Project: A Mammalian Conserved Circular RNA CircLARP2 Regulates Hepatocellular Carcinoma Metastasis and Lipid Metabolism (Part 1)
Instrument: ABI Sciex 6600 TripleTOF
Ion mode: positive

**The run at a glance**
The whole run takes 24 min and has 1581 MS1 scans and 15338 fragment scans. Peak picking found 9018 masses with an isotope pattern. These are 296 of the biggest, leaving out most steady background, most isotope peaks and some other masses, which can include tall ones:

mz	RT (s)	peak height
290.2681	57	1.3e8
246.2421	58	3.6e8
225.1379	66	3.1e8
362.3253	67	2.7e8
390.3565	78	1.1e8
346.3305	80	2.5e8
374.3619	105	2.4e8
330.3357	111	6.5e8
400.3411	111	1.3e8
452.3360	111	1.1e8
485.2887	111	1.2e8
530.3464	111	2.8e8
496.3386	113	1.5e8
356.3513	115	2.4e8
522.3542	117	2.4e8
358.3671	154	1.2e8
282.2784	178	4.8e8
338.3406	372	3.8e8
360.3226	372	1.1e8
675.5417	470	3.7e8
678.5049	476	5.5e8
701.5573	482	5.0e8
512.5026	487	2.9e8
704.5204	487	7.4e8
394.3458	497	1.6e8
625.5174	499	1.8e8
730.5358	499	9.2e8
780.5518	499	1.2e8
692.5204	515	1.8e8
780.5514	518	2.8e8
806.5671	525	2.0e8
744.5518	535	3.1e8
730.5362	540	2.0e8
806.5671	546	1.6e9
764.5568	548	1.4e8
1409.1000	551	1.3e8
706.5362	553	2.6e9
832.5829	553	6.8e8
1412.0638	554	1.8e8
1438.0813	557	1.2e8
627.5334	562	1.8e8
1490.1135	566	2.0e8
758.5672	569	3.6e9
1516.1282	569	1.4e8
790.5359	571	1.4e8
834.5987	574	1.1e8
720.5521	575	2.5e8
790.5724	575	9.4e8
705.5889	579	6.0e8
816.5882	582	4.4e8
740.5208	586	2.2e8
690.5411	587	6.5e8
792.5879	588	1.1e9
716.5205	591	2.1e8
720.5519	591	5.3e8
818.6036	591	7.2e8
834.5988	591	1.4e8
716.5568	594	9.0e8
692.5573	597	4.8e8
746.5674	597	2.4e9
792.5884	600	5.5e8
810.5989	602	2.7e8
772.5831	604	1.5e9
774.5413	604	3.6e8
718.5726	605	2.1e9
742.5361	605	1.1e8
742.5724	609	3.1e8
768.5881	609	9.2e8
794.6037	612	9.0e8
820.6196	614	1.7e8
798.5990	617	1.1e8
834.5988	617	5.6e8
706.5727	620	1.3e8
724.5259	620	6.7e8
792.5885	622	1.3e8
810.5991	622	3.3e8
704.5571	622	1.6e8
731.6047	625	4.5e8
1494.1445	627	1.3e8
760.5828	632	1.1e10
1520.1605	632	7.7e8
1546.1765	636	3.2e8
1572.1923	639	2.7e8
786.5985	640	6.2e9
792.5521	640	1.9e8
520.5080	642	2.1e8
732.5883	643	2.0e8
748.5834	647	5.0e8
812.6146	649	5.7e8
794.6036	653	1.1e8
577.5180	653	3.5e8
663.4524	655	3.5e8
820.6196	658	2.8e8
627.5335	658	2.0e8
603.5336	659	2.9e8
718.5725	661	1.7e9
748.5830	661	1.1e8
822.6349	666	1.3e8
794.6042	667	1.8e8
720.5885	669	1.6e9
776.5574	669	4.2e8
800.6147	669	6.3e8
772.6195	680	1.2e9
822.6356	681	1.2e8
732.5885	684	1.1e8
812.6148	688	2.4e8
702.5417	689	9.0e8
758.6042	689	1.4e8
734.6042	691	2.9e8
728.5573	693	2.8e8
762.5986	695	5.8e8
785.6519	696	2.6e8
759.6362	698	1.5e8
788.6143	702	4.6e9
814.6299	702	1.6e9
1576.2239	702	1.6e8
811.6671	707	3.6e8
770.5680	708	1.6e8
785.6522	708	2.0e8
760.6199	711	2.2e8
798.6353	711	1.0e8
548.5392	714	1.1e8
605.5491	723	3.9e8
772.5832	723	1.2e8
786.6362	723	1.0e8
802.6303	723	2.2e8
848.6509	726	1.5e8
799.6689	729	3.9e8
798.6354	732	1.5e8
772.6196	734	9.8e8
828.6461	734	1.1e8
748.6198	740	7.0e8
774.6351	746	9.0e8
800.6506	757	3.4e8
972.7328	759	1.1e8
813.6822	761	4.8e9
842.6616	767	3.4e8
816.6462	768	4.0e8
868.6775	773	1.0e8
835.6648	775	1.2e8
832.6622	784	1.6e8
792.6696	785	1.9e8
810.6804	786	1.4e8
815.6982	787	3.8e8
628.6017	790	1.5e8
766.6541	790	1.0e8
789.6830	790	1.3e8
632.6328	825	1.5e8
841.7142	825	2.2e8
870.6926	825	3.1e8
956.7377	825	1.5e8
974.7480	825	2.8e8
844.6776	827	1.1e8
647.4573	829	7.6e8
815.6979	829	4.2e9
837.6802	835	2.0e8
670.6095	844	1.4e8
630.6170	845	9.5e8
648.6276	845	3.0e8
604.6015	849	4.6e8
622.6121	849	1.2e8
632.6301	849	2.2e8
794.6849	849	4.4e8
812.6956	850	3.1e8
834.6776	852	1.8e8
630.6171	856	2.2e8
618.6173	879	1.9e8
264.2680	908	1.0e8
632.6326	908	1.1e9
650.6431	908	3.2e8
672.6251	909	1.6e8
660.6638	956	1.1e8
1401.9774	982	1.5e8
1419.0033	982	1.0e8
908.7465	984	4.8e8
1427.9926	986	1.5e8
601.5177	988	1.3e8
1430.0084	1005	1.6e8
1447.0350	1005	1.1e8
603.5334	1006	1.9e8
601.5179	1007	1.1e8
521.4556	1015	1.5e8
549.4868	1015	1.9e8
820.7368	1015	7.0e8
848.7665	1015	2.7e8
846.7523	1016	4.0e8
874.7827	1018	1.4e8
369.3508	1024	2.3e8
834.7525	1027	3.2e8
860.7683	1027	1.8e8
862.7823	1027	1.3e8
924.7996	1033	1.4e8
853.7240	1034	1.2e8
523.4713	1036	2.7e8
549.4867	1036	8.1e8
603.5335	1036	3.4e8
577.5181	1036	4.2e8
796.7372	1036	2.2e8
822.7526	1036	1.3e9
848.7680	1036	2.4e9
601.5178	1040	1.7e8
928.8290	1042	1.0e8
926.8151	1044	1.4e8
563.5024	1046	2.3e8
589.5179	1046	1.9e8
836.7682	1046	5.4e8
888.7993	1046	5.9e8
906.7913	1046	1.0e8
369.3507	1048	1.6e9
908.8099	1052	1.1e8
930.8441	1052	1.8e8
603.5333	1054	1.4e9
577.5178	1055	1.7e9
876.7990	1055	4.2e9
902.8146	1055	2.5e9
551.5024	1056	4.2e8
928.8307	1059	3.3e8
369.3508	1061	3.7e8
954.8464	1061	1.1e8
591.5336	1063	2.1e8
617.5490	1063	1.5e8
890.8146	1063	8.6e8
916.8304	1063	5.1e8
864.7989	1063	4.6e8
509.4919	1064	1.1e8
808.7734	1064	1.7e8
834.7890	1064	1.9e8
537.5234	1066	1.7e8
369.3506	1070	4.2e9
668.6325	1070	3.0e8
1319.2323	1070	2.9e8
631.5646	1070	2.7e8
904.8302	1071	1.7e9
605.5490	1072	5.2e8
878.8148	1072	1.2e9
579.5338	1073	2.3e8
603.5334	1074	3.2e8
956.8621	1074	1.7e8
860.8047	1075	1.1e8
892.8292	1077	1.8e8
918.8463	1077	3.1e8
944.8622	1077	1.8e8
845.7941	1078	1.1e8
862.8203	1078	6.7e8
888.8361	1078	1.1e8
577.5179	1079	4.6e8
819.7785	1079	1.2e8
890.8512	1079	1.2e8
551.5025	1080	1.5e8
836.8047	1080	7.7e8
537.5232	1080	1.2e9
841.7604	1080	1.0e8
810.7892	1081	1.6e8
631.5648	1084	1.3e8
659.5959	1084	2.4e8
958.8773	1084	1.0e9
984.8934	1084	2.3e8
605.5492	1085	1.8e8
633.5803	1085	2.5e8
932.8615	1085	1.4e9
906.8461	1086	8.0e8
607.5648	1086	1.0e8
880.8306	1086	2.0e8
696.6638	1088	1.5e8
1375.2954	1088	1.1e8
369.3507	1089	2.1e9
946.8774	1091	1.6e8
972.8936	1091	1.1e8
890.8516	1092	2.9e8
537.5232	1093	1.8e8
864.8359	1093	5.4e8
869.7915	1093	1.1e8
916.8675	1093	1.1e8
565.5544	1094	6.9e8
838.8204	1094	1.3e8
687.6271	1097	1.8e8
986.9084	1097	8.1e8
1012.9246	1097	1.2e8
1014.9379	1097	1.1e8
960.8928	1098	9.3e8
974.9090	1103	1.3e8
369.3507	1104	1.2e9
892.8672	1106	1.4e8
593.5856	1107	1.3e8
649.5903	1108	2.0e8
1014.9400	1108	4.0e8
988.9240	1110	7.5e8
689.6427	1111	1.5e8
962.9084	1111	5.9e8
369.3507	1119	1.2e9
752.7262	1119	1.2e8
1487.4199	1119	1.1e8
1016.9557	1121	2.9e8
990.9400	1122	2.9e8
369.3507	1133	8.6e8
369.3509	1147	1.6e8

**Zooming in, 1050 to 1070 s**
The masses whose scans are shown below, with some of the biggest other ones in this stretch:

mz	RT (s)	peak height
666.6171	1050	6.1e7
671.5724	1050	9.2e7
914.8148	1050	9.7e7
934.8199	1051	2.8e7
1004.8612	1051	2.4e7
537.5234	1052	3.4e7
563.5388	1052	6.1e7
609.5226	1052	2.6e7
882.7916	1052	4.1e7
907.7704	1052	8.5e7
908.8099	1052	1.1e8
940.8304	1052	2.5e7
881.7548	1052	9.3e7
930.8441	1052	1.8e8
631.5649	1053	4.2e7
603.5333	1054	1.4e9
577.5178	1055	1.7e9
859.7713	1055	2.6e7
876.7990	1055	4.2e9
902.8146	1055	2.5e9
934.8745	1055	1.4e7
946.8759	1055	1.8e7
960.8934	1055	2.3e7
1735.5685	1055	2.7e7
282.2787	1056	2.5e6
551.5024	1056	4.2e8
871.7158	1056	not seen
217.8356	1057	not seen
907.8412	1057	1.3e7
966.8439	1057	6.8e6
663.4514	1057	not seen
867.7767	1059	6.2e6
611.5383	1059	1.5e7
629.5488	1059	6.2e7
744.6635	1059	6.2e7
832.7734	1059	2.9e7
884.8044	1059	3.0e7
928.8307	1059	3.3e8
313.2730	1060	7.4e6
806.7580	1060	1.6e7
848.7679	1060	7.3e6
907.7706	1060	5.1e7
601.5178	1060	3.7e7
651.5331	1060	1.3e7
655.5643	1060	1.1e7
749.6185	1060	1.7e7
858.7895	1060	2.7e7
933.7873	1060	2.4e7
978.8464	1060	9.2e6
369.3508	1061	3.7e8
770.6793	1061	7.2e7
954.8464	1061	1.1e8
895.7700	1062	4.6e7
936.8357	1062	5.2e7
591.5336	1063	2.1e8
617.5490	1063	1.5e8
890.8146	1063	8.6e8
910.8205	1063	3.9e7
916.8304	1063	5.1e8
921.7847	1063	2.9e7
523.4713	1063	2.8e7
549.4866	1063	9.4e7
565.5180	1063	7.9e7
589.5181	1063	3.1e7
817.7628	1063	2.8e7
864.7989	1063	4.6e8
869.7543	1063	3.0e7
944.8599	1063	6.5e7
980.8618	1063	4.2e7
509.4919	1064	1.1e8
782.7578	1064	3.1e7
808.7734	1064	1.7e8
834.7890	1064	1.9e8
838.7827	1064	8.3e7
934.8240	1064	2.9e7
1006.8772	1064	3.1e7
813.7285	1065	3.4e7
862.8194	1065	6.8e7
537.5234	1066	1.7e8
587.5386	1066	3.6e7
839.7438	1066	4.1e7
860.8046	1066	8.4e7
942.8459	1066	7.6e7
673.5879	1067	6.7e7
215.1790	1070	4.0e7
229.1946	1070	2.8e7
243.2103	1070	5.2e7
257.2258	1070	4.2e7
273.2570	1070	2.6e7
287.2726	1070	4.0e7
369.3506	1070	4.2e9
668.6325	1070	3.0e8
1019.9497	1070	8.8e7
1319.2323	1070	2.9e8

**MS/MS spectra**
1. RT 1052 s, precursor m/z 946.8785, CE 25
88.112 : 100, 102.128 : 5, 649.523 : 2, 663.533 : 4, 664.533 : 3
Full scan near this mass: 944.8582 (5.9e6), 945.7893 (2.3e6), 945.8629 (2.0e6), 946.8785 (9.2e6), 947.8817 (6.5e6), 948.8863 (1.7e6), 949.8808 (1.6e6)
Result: Best ion formula, uncertain: C60H116NO6+. This scan alone may not settle the call.

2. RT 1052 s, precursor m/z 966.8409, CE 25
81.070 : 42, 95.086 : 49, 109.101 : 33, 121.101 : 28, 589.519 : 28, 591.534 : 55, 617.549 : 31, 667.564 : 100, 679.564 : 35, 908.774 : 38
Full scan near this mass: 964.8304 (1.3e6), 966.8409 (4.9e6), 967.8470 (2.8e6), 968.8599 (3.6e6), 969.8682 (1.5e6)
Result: Low-mass fragments fit 121.101 C9H13+, 109.101 C8H13+, 95.086 C7H11+, 81.070 C6H9+.

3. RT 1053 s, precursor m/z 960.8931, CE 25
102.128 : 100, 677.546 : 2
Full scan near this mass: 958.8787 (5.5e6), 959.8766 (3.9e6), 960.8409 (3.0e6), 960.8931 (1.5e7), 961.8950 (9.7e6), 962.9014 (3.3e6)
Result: Best ion formula, uncertain: C61H118NO6+.

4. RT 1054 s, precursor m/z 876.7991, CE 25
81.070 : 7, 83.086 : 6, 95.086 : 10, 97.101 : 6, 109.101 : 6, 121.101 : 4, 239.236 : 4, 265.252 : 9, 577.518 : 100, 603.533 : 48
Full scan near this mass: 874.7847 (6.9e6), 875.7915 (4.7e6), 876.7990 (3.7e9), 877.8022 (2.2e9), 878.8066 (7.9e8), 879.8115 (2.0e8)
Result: [M+NH4]+ of TG 52:2, C55H102O6 (rule-based lipid annotation).
Assigned peaks: 81.070: C6H9+; 83.086: C6H11+; 95.086: C7H11+; 97.101: C7H13+; 109.101: C8H13+; 121.101: C9H13+; 603.533: C39H71O4+

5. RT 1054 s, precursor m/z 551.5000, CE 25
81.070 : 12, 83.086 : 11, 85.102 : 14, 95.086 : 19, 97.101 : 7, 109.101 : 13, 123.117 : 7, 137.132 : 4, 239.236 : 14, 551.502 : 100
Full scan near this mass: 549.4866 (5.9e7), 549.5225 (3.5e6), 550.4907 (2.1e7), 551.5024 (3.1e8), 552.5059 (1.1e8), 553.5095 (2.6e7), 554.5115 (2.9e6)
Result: The ion is C35H67O4+.
Assigned peaks: 81.070: C6H9+; 83.086: C6H11+; 85.102: C6H13+; 95.086: C7H11+; 97.101: C7H13+; 109.101: C8H13+; 123.117: C9H15+; 137.132: C10H17+; 239.236: C16H31O+; 551.502: precursor

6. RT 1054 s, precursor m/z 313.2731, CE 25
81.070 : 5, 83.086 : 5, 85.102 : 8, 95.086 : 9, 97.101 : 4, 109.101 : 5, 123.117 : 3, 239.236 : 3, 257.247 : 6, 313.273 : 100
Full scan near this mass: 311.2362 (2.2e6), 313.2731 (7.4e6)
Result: The ion is C19H37O3+. Possibly formed in the source.
Assigned peaks: 81.070: C6H9+; 83.086: C6H11+; 85.102: C6H13+; 95.086: C7H11+; 97.101: C7H13+; 109.101: C8H13+; 123.117: C9H15+; 257.247: C16H33O2+ loss of C3H4O; 313.273: precursor

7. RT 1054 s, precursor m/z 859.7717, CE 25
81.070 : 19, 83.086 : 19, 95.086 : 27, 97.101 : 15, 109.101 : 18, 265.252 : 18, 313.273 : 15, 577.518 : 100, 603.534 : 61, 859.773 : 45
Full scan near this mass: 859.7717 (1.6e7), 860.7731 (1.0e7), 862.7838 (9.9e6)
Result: Comes out with scan 4, and together they fit one molecule, C55H102O6, as [M+NH4]+ there and [M+H]+ here. The ion is then C55H103O6+.
Assigned peaks: 81.070: C6H9+; 83.086: C6H11+; 95.086: C7H11+; 97.101: C7H13+; 109.101: C8H13+; 265.252: C18H33O+; 313.273: C19H37O3+; 577.518: C37H69O4+; 603.534: C39H71O4+; 859.773: precursor

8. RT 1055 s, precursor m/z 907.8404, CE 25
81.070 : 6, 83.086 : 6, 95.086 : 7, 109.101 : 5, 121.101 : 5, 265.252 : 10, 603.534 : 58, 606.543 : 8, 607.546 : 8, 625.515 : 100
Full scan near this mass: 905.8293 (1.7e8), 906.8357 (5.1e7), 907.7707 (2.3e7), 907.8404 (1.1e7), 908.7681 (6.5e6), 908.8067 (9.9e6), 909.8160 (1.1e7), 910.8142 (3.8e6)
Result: Low-mass fragments fit 121.101 C9H13+, 109.101 C8H13+, 95.086 C7H11+, 83.086 C6H11+, 81.070 C6H9+. The spectrum may be mixed.

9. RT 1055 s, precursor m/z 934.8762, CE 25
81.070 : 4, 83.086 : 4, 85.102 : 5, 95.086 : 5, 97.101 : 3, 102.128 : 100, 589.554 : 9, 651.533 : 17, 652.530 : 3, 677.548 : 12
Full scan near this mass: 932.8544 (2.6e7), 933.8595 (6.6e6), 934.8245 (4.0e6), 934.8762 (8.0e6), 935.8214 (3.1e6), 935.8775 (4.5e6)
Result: Low-mass fragments fit 102.128 C6H16N+, 95.086 C7H11+.

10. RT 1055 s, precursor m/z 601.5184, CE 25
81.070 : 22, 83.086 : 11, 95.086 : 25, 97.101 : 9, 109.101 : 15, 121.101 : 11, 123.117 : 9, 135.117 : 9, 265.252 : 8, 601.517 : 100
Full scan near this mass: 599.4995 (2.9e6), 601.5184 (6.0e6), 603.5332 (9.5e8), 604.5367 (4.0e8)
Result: The ion is C39H69O4+.
Assigned peaks: 81.070: C6H9+; 83.086: C6H11+; 95.086: C7H11+; 97.101: C7H13+; 109.101: C8H13+; 121.101: C9H13+; 123.117: C9H15+; 135.117: C10H15+; 265.252: C18H33O+; 601.517: precursor

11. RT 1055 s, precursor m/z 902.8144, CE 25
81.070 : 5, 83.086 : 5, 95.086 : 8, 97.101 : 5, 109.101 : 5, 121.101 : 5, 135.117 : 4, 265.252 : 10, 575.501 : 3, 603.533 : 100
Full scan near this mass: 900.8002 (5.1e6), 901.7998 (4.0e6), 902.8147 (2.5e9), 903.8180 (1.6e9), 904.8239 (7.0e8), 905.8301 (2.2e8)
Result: triacylglycerol; TG 54:3; C57H104O6; [M+NH4]+.
Assigned peaks: 81.070: C6H9+; 83.086: C6H11+; 95.086: C7H11+; 97.101: C7H13+; 109.101: C8H13+; 121.101: C9H13+; 135.117: C10H15+; 265.252: C18H33O+; 603.533: C39H71O4+

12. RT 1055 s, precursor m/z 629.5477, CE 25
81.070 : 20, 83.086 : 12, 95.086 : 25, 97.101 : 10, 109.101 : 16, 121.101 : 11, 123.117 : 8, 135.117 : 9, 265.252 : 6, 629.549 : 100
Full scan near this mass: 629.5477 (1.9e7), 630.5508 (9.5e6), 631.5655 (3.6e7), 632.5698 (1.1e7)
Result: Best ion formula, uncertain: C41H73O4+.
Assigned peaks: 81.070: C6H9+; 83.086: C6H11+; 95.086: C7H11+; 97.101: C7H13+; 109.101: C8H13+; 121.101: C9H13+; 123.117: C9H15+; 135.117: C10H15+; 265.252: C18H33O+; 629.549: precursor

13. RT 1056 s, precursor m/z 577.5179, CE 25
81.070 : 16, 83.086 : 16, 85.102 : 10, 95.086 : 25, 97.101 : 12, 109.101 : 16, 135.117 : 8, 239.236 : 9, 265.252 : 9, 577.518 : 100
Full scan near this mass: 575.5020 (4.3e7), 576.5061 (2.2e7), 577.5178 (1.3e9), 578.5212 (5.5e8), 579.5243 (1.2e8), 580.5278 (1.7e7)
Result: The ion is C37H69O4+.
Assigned peaks: 81.070: C6H9+; 83.086: C6H11+; 85.102: C6H13+; 95.086: C7H11+; 97.101: C7H13+; 109.101: C8H13+; 135.117: C10H15+; 239.236: C16H31O+; 265.252: C18H33O+; 577.518: precursor

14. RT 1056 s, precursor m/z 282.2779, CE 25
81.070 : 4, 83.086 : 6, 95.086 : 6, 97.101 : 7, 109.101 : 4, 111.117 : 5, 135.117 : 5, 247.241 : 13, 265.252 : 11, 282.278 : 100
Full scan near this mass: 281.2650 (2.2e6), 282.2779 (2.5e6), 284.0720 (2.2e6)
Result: Tentatively the lipid FA 18:1 amide (C18H35NO, [M+H]+).
Assigned peaks: 81.070: C6H9+; 83.086: C6H11+; 95.086: C7H11+; 97.101: C7H13+; 109.101: C8H13+; 111.117: C8H15+; 135.117: C10H15+; 247.241: C18H31+ loss of H2O + NH3; 282.278: precursor

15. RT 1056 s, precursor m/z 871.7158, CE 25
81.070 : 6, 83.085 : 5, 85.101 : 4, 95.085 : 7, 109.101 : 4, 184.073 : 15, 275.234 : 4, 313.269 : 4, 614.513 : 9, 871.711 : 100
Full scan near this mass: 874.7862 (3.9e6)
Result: Low-mass fragments fit 109.101 C8H13+, 95.085 C7H11+, 85.101 C6H13+, 83.085 C6H11+, 81.070 C6H9+.

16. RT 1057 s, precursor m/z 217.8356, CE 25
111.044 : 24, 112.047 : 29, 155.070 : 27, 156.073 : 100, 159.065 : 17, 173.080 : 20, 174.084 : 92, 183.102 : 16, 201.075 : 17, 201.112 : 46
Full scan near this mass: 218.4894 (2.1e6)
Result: No confident match or formula.

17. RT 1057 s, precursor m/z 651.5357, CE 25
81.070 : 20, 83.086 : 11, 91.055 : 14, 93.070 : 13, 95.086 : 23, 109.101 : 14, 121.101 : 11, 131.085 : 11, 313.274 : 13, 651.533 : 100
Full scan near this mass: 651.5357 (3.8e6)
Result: Best ion formula, uncertain: C43H71O4+.
Assigned peaks: 81.070: C6H9+; 83.086: C6H11+; 91.055: C7H7+; 93.070: C7H9+; 95.086: C7H11+; 109.101: C8H13+; 121.101: C9H13+; 131.085: C10H11+; 313.274: C19H37O3+; 651.533: precursor

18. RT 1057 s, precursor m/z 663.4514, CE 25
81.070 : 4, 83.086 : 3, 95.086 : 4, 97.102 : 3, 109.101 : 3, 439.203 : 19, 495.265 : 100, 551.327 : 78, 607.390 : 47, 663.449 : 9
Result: Neutral formula C42H63O4P ([M+H]+); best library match Tris(2,4-di-tert-butylphenyl)phosphate, SMILES c1(OP(=O)(Oc2ccc(C(C)(C)C)cc2C(C)(C)C)Oc2ccc(C(C)(C)C)cc2C(C)(C)C)ccc(C(C)(C)C)cc1C(C)(C)C.
Assigned peaks: 439.203: C26H32O4P+; 495.265: C30H40O4P+; 551.327: C34H48O4P+; 607.390: C38H56O4P+ loss of C4H8; 663.449: precursor

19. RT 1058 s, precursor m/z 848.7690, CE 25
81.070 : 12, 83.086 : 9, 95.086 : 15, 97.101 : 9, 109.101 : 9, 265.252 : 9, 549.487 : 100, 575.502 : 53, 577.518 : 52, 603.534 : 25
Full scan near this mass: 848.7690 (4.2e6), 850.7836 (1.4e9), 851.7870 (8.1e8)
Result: Lipid: TG 50:2 (C53H98O6, [M+NH4]+).
Assigned peaks: 81.070: C6H9+; 83.086: C6H11+; 95.086: C7H11+; 97.101: C7H13+; 109.101: C8H13+; 265.252: C18H33O+; 549.487: C35H65O4+; 575.502: C37H67O4+; 577.518: C37H69O4+; 603.534: C39H71O4+

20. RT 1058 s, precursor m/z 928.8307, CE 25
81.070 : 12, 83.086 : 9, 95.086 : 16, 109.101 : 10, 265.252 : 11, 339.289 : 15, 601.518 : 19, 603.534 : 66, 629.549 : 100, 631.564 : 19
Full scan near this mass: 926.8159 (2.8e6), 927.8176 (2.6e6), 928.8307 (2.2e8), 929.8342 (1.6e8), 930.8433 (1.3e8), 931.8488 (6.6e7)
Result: Level 3: TG 56:4 | C59H106O6 | [M+NH4]+.
Assigned peaks: 81.070: C6H9+; 83.086: C6H11+; 95.086: C7H11+; 109.101: C8H13+; 265.252: C18H33O+; 339.289: C21H39O3+; 601.518: C39H69O4+; 603.534: C39H71O4+; 629.549: C41H73O4+

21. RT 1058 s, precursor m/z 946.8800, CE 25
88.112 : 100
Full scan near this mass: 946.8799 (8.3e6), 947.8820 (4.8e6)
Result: Best ion formula, uncertain: C60H116NO6+. This scan alone may not settle the call.

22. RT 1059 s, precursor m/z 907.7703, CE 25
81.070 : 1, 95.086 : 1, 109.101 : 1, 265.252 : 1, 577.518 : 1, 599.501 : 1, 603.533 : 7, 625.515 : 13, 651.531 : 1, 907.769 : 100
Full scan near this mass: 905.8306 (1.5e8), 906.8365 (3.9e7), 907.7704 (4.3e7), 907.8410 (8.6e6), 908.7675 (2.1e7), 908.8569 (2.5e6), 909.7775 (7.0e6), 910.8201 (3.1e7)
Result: Ion C57H104NaO6+, likely [M+Na]+ of C57H104O6; structure open. Likely class: Glycerolipids.
Assigned peaks: 81.070: C6H9+; 95.086: C7H11+; 109.101: C8H13+; 265.252: C18H33O+; 599.501: C37H68NaO4+; 625.515: C39H70NaO4+; 651.531: C41H72NaO4+; 907.769: precursor

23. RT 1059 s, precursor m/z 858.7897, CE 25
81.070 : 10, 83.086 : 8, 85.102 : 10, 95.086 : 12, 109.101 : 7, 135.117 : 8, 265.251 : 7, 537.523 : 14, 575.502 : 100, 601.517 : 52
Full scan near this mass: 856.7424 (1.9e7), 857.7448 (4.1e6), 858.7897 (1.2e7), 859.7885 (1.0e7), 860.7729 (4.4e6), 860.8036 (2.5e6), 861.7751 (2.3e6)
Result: Ion C55H104NO5+, likely [M+NH4]+ of C55H100O5; structure open.
Assigned peaks: 81.070: C6H9+; 83.086: C6H11+; 85.102: C6H13+; 95.086: C7H11+; 109.101: C8H13+; 135.117: C10H15+; 537.523: C35H69O3+; 575.502: C37H67O4+

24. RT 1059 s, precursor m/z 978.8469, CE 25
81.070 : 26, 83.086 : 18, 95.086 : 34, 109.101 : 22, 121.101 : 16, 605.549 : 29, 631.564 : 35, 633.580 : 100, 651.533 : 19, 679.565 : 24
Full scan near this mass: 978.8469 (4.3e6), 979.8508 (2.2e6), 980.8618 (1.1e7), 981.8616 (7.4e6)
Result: Ion C63H112NO6+, likely [M+NH4]+ of C63H108O6; structure open.
Assigned peaks: 81.070: C6H9+; 83.086: C6H11+; 95.086: C7H11+; 109.101: C8H13+; 121.101: C9H13+; 605.549: C39H73O4+; 633.580: C41H77O4+; 679.565: C45H75O4+

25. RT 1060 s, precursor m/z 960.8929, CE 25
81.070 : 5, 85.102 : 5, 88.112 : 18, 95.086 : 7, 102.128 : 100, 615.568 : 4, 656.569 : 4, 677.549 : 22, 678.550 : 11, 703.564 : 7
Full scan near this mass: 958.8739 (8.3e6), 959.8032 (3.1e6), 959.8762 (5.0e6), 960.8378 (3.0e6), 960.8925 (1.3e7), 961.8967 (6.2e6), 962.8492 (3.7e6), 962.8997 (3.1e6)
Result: Best ion formula, uncertain: C61H118NO6+. This scan alone may not settle the call.
Assigned peaks: 81.070: C6H9+; 85.102: C6H13+; 95.086: C7H11+

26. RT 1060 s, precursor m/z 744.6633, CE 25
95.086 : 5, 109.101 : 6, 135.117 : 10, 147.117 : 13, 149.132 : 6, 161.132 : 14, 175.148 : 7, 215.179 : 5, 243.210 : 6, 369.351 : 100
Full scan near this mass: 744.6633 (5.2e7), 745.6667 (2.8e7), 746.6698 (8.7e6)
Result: [M+NH4]+ of CE 24:5, C51H82O2 (rule-based lipid annotation).
Assigned peaks: 95.086: C7H11+; 109.101: C8H13+; 135.117: C10H15+; 147.117: C11H15+; 149.132: C11H17+; 161.132: C12H17+; 175.148: C13H19+; 215.179: C16H23+; 243.210: C18H27+; 369.351: C27H45+

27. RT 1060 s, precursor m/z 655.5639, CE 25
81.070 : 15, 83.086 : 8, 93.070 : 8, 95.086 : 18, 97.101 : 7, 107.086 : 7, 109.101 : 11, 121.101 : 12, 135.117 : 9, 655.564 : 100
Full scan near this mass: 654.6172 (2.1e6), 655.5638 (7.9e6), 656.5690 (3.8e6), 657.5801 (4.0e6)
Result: Best ion formula, uncertain: C43H75O4+.
Assigned peaks: 81.070: C6H9+; 83.086: C6H11+; 93.070: C7H9+; 95.086: C7H11+; 97.101: C7H13+; 107.086: C8H11+; 109.101: C8H13+; 121.101: C9H13+; 135.117: C10H15+; 655.564: precursor

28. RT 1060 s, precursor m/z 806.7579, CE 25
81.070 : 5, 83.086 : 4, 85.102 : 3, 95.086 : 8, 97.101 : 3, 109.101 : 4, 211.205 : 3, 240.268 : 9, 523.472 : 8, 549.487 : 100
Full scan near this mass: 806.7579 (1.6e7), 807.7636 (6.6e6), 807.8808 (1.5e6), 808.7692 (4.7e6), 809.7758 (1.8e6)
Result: Ion C51H100NO5+, likely [M+NH4]+ of C51H96O5; structure open.
Assigned peaks: 81.070: C6H9+; 83.086: C6H11+; 95.086: C7H11+; 109.101: C8H13+; 240.268: C16H34N+; 523.472: C33H63O4+; 549.487: C35H65O4+

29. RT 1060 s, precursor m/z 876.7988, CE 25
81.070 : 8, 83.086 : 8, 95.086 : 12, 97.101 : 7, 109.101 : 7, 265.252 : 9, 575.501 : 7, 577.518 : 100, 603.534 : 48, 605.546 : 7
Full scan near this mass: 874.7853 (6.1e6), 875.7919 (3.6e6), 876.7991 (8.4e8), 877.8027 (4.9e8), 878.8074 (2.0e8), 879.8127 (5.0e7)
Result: [M+NH4]+ of TG 52:2, C55H102O6 (rule-based lipid annotation). Only the total of carbons and double bonds is known.
Assigned peaks: 81.070: C6H9+; 83.086: C6H11+; 95.086: C7H11+; 97.101: C7H13+; 109.101: C8H13+; 265.252: C18H33O+; 577.518: C37H69O4+; 603.534: C39H71O4+

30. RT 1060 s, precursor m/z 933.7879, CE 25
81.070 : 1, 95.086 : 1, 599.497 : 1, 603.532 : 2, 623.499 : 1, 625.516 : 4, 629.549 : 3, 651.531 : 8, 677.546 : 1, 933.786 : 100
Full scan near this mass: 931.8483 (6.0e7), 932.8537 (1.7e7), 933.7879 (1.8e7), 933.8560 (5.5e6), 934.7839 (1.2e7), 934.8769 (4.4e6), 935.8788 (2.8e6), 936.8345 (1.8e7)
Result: Elutes with scan 20, and together they fit one molecule, C59H106O6, as [M+NH4]+ there and [M+Na]+ here. The ion is then C59H106NaO6+.
Assigned peaks: 81.070: C6H9+; 95.086: C7H11+; 603.532: C37H72NaO4+; 625.516: C39H70NaO4+; 651.531: C41H72NaO4+; 933.786: precursor

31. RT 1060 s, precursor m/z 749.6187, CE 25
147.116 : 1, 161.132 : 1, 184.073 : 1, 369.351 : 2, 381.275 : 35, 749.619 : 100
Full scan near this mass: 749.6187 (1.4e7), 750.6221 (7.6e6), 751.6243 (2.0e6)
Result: Comes out with scan 26, and together they fit one molecule, C51H82O2, as [M+NH4]+ there and [M+Na]+ here. So this ion is probably C51H82NaO2+.

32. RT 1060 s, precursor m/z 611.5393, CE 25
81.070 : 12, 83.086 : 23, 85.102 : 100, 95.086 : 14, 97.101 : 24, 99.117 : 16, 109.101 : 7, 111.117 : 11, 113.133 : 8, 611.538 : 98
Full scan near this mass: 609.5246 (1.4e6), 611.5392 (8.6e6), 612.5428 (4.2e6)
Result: Best ion formula, uncertain: C41H71O3+. Another ion of the same compound would help confirm this.
Assigned peaks: 81.070: C6H9+; 83.086: C6H11+; 85.102: C6H13+; 95.086: C7H11+; 97.101: C7H13+; 99.117: C7H15+; 109.101: C8H13+; 111.117: C8H15+; 113.133: C8H17+; 611.538: precursor

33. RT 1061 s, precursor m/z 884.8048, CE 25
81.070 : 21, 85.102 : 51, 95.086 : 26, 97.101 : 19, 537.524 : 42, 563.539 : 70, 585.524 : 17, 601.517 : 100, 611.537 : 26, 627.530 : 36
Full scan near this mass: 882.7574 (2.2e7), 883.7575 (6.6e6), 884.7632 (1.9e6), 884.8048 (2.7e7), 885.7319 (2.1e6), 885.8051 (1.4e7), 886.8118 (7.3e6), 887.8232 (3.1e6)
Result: The ion is C57H106NO5+.
Assigned peaks: 81.070: C6H9+; 85.102: C6H13+; 95.086: C7H11+; 97.101: C7H13+; 537.524: C35H69O3+; 563.539: C37H71O3+; 585.524: C39H69O3+

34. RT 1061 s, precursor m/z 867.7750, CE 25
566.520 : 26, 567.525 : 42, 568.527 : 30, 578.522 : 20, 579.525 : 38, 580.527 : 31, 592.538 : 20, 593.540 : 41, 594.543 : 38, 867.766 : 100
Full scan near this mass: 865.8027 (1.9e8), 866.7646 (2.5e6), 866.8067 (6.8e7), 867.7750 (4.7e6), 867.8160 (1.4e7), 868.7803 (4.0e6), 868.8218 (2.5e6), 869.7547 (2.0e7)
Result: No confident match or formula. The spectrum may be mixed.

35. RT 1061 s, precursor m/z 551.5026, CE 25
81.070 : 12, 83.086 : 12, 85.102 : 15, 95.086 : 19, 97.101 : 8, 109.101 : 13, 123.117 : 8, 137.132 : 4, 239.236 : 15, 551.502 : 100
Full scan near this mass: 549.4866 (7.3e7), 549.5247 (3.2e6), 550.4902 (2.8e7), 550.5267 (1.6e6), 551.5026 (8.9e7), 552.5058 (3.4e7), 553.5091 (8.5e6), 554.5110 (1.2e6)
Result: The ion is C35H67O4+.
Assigned peaks: 81.070: C6H9+; 83.086: C6H11+; 85.102: C6H13+; 95.086: C7H11+; 97.101: C7H13+; 109.101: C8H13+; 123.117: C9H15+; 137.132: C10H17+; 239.236: C16H31O+; 551.502: precursor

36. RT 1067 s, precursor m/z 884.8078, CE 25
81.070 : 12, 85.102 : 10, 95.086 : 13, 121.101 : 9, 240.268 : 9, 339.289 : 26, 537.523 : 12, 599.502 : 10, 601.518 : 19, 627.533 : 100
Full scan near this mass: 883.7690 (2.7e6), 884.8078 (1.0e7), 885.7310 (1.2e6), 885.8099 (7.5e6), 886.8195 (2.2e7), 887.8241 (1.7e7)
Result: The ion is C57H106NO5+. This scan alone may not settle the call.

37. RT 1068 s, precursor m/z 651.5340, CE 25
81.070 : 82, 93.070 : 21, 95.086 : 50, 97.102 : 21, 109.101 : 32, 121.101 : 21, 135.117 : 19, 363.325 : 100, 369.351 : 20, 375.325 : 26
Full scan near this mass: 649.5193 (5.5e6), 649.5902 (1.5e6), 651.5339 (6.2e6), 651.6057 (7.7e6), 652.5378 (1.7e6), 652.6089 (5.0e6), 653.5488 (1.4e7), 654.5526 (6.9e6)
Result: Best ion formula, uncertain: C43H71O4+. The spectrum may be mixed.
Assigned peaks: 81.070: C6H9+; 93.070: C7H9+; 95.086: C7H11+; 97.102: C7H13+; 109.101: C8H13+; 121.101: C9H13+; 135.117: C10H15+; 363.325: C24H43O2+; 369.351: C27H45+; 375.325: C25H43O2+

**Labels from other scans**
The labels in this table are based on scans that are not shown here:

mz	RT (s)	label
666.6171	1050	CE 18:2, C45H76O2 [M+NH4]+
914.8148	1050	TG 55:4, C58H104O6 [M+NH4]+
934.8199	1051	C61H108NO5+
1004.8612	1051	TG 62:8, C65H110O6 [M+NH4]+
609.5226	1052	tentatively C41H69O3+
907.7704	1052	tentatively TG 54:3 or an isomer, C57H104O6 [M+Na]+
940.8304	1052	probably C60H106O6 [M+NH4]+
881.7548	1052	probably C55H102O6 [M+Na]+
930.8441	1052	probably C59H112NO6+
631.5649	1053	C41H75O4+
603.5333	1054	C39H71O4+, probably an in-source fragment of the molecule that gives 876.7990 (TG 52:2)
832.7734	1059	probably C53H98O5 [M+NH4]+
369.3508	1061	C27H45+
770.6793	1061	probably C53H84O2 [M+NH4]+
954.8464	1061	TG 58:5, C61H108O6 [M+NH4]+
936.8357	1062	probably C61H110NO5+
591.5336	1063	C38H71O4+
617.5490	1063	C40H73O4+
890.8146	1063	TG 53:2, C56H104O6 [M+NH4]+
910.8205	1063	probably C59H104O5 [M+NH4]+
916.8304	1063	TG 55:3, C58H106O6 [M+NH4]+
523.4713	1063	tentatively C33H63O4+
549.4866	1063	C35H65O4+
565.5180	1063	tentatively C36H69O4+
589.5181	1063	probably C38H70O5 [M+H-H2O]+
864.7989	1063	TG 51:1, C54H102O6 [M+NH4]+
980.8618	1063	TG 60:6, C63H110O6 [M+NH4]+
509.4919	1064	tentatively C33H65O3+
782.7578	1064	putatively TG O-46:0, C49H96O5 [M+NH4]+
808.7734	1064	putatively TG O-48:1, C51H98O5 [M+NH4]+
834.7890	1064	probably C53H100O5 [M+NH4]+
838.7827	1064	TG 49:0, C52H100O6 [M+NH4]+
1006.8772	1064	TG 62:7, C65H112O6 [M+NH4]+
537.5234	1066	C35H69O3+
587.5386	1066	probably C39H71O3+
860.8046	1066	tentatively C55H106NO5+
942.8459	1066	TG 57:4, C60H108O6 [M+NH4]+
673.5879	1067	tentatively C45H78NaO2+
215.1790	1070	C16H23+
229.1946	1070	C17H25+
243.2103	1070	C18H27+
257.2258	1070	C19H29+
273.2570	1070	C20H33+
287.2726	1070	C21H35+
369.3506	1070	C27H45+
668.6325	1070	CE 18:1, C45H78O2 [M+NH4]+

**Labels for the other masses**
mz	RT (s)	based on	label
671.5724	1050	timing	probably [M+Na]+ of the molecule that gives 666.6171 (CE 18:2)
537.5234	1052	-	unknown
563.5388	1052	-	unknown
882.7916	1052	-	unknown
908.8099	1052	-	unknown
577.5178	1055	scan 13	C37H69O4+
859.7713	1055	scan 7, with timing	probably [M+H]+ of the molecule that gives 876.7990 (TG 52:2)
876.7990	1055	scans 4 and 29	TG 52:2, C55H102O6 [M+NH4]+
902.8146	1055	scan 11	TG 54:3, C57H104O6 [M+NH4]+
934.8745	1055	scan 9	unknown
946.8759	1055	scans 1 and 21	tentatively C60H116NO6+
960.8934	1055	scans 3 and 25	tentatively C61H118NO6+
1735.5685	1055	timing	probably [2M+NH4]+ of the molecule that gives 876.7990 (TG 52:2)
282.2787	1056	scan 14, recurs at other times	tentatively FA 18:1 amide, C18H35NO [M+H]+, usually a lab contaminant (perhaps background, or a peak's tail)
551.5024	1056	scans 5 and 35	C35H67O4+
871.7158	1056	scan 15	unknown
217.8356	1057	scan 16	unknown
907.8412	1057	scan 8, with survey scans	probably an isotope peak of 902.8146
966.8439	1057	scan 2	unknown
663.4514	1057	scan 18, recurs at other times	putatively Tris(2,4-di-tert-butylphenyl)phosphate, C42H63O4P [M+H]+, usually a lab contaminant (not in the survey scan, so doubtful) (perhaps background, or a peak's tail)
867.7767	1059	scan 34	unknown
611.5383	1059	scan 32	tentatively C41H71O3+
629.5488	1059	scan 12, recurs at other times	tentatively C41H73O4+ (perhaps background, or a peak's tail)
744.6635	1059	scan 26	CE 24:5, C51H82O2 [M+NH4]+
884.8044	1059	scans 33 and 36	C57H106NO5+
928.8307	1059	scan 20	TG 56:4, C59H106O6 [M+NH4]+
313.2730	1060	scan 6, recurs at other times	C19H37O3+ (perhaps background, or a peak's tail)
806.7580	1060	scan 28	probably C51H96O5 [M+NH4]+
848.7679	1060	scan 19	TG 50:2, C53H98O6 [M+NH4]+
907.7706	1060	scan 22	probably C57H104O6 [M+Na]+
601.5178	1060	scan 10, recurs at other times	C39H69O4+ (perhaps background, or a peak's tail)
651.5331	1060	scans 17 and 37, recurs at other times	tentatively C43H71O4+ (perhaps background, or a peak's tail)
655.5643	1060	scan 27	tentatively C43H75O4+
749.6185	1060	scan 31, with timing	probably [M+Na]+ of the molecule that gives 744.6635 (CE 24:5)
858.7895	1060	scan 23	probably C55H100O5 [M+NH4]+
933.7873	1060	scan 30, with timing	probably [M+Na]+ of the molecule that gives 928.8307 (TG 56:4)
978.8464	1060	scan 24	probably C63H108O6 [M+NH4]+
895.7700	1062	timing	probably [M+Na]+ of the molecule that gives 890.8146 (TG 53:2)
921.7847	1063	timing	probably [M+Na]+ of the molecule that gives 916.8304 (TG 55:3)
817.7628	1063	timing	probably [M+H]+ of the molecule that gives 834.7890 (C53H100O5)
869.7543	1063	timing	probably [M+Na]+ of the molecule that gives 864.7989 (TG 51:1)
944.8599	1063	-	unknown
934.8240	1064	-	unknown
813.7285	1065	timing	probably [M+Na]+ of the molecule that gives 808.7734 (putatively TG O-48:1)
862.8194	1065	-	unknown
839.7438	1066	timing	probably [M+Na]+ of the molecule that gives 834.7890 (C53H100O5)
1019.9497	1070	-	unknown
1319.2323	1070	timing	probably [2M+NH4]+ of the molecule that gives 668.6325 (CE 18:1)

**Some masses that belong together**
- At 1050 s, 2 masses probably come from one molecule, CE 18:2 (C45H76O2): 666.6171 [M+NH4]+ and 671.5724 [M+Na]+.
- At 1055 s, 4 masses probably come from one molecule, TG 52:2 (C55H102O6): 876.7990 [M+NH4]+, 859.7713 [M+H]+, 1735.5685 [2M+NH4]+ and 603.5333 fragment.
- At 1059 s, 2 masses probably come from one molecule, TG 56:4 (C59H106O6): 928.8307 [M+NH4]+ and 933.7873 [M+Na]+.
- At 1059 s, 2 masses probably come from one molecule, CE 24:5 (C51H82O2): 744.6635 [M+NH4]+ and 749.6185 [M+Na]+.
- At 1063 s, 2 masses probably come from one molecule, TG 53:2 (C56H104O6): 890.8146 [M+NH4]+ and 895.7700 [M+Na]+.
- At 1063 s, 2 masses probably come from one molecule, TG 55:3 (C58H106O6): 916.8304 [M+NH4]+ and 921.7847 [M+Na]+.
- At 1063 s, 2 masses probably come from one molecule, TG 51:1 (C54H102O6): 864.7989 [M+NH4]+ and 869.7543 [M+Na]+.
- At 1064 s, 2 masses probably come from one molecule, putatively TG O-48:1 (C51H98O5): 808.7734 [M+NH4]+ and 813.7285 [M+Na]+.
- At 1064 s, 3 masses probably come from one molecule, C53H100O5: 834.7890 [M+NH4]+, 817.7628 [M+H]+ and 839.7438 [M+Na]+.
- At 1070 s, 2 masses probably come from one molecule, CE 18:1 (C45H78O2): 668.6325 [M+NH4]+ and 1319.2323 [2M+NH4]+.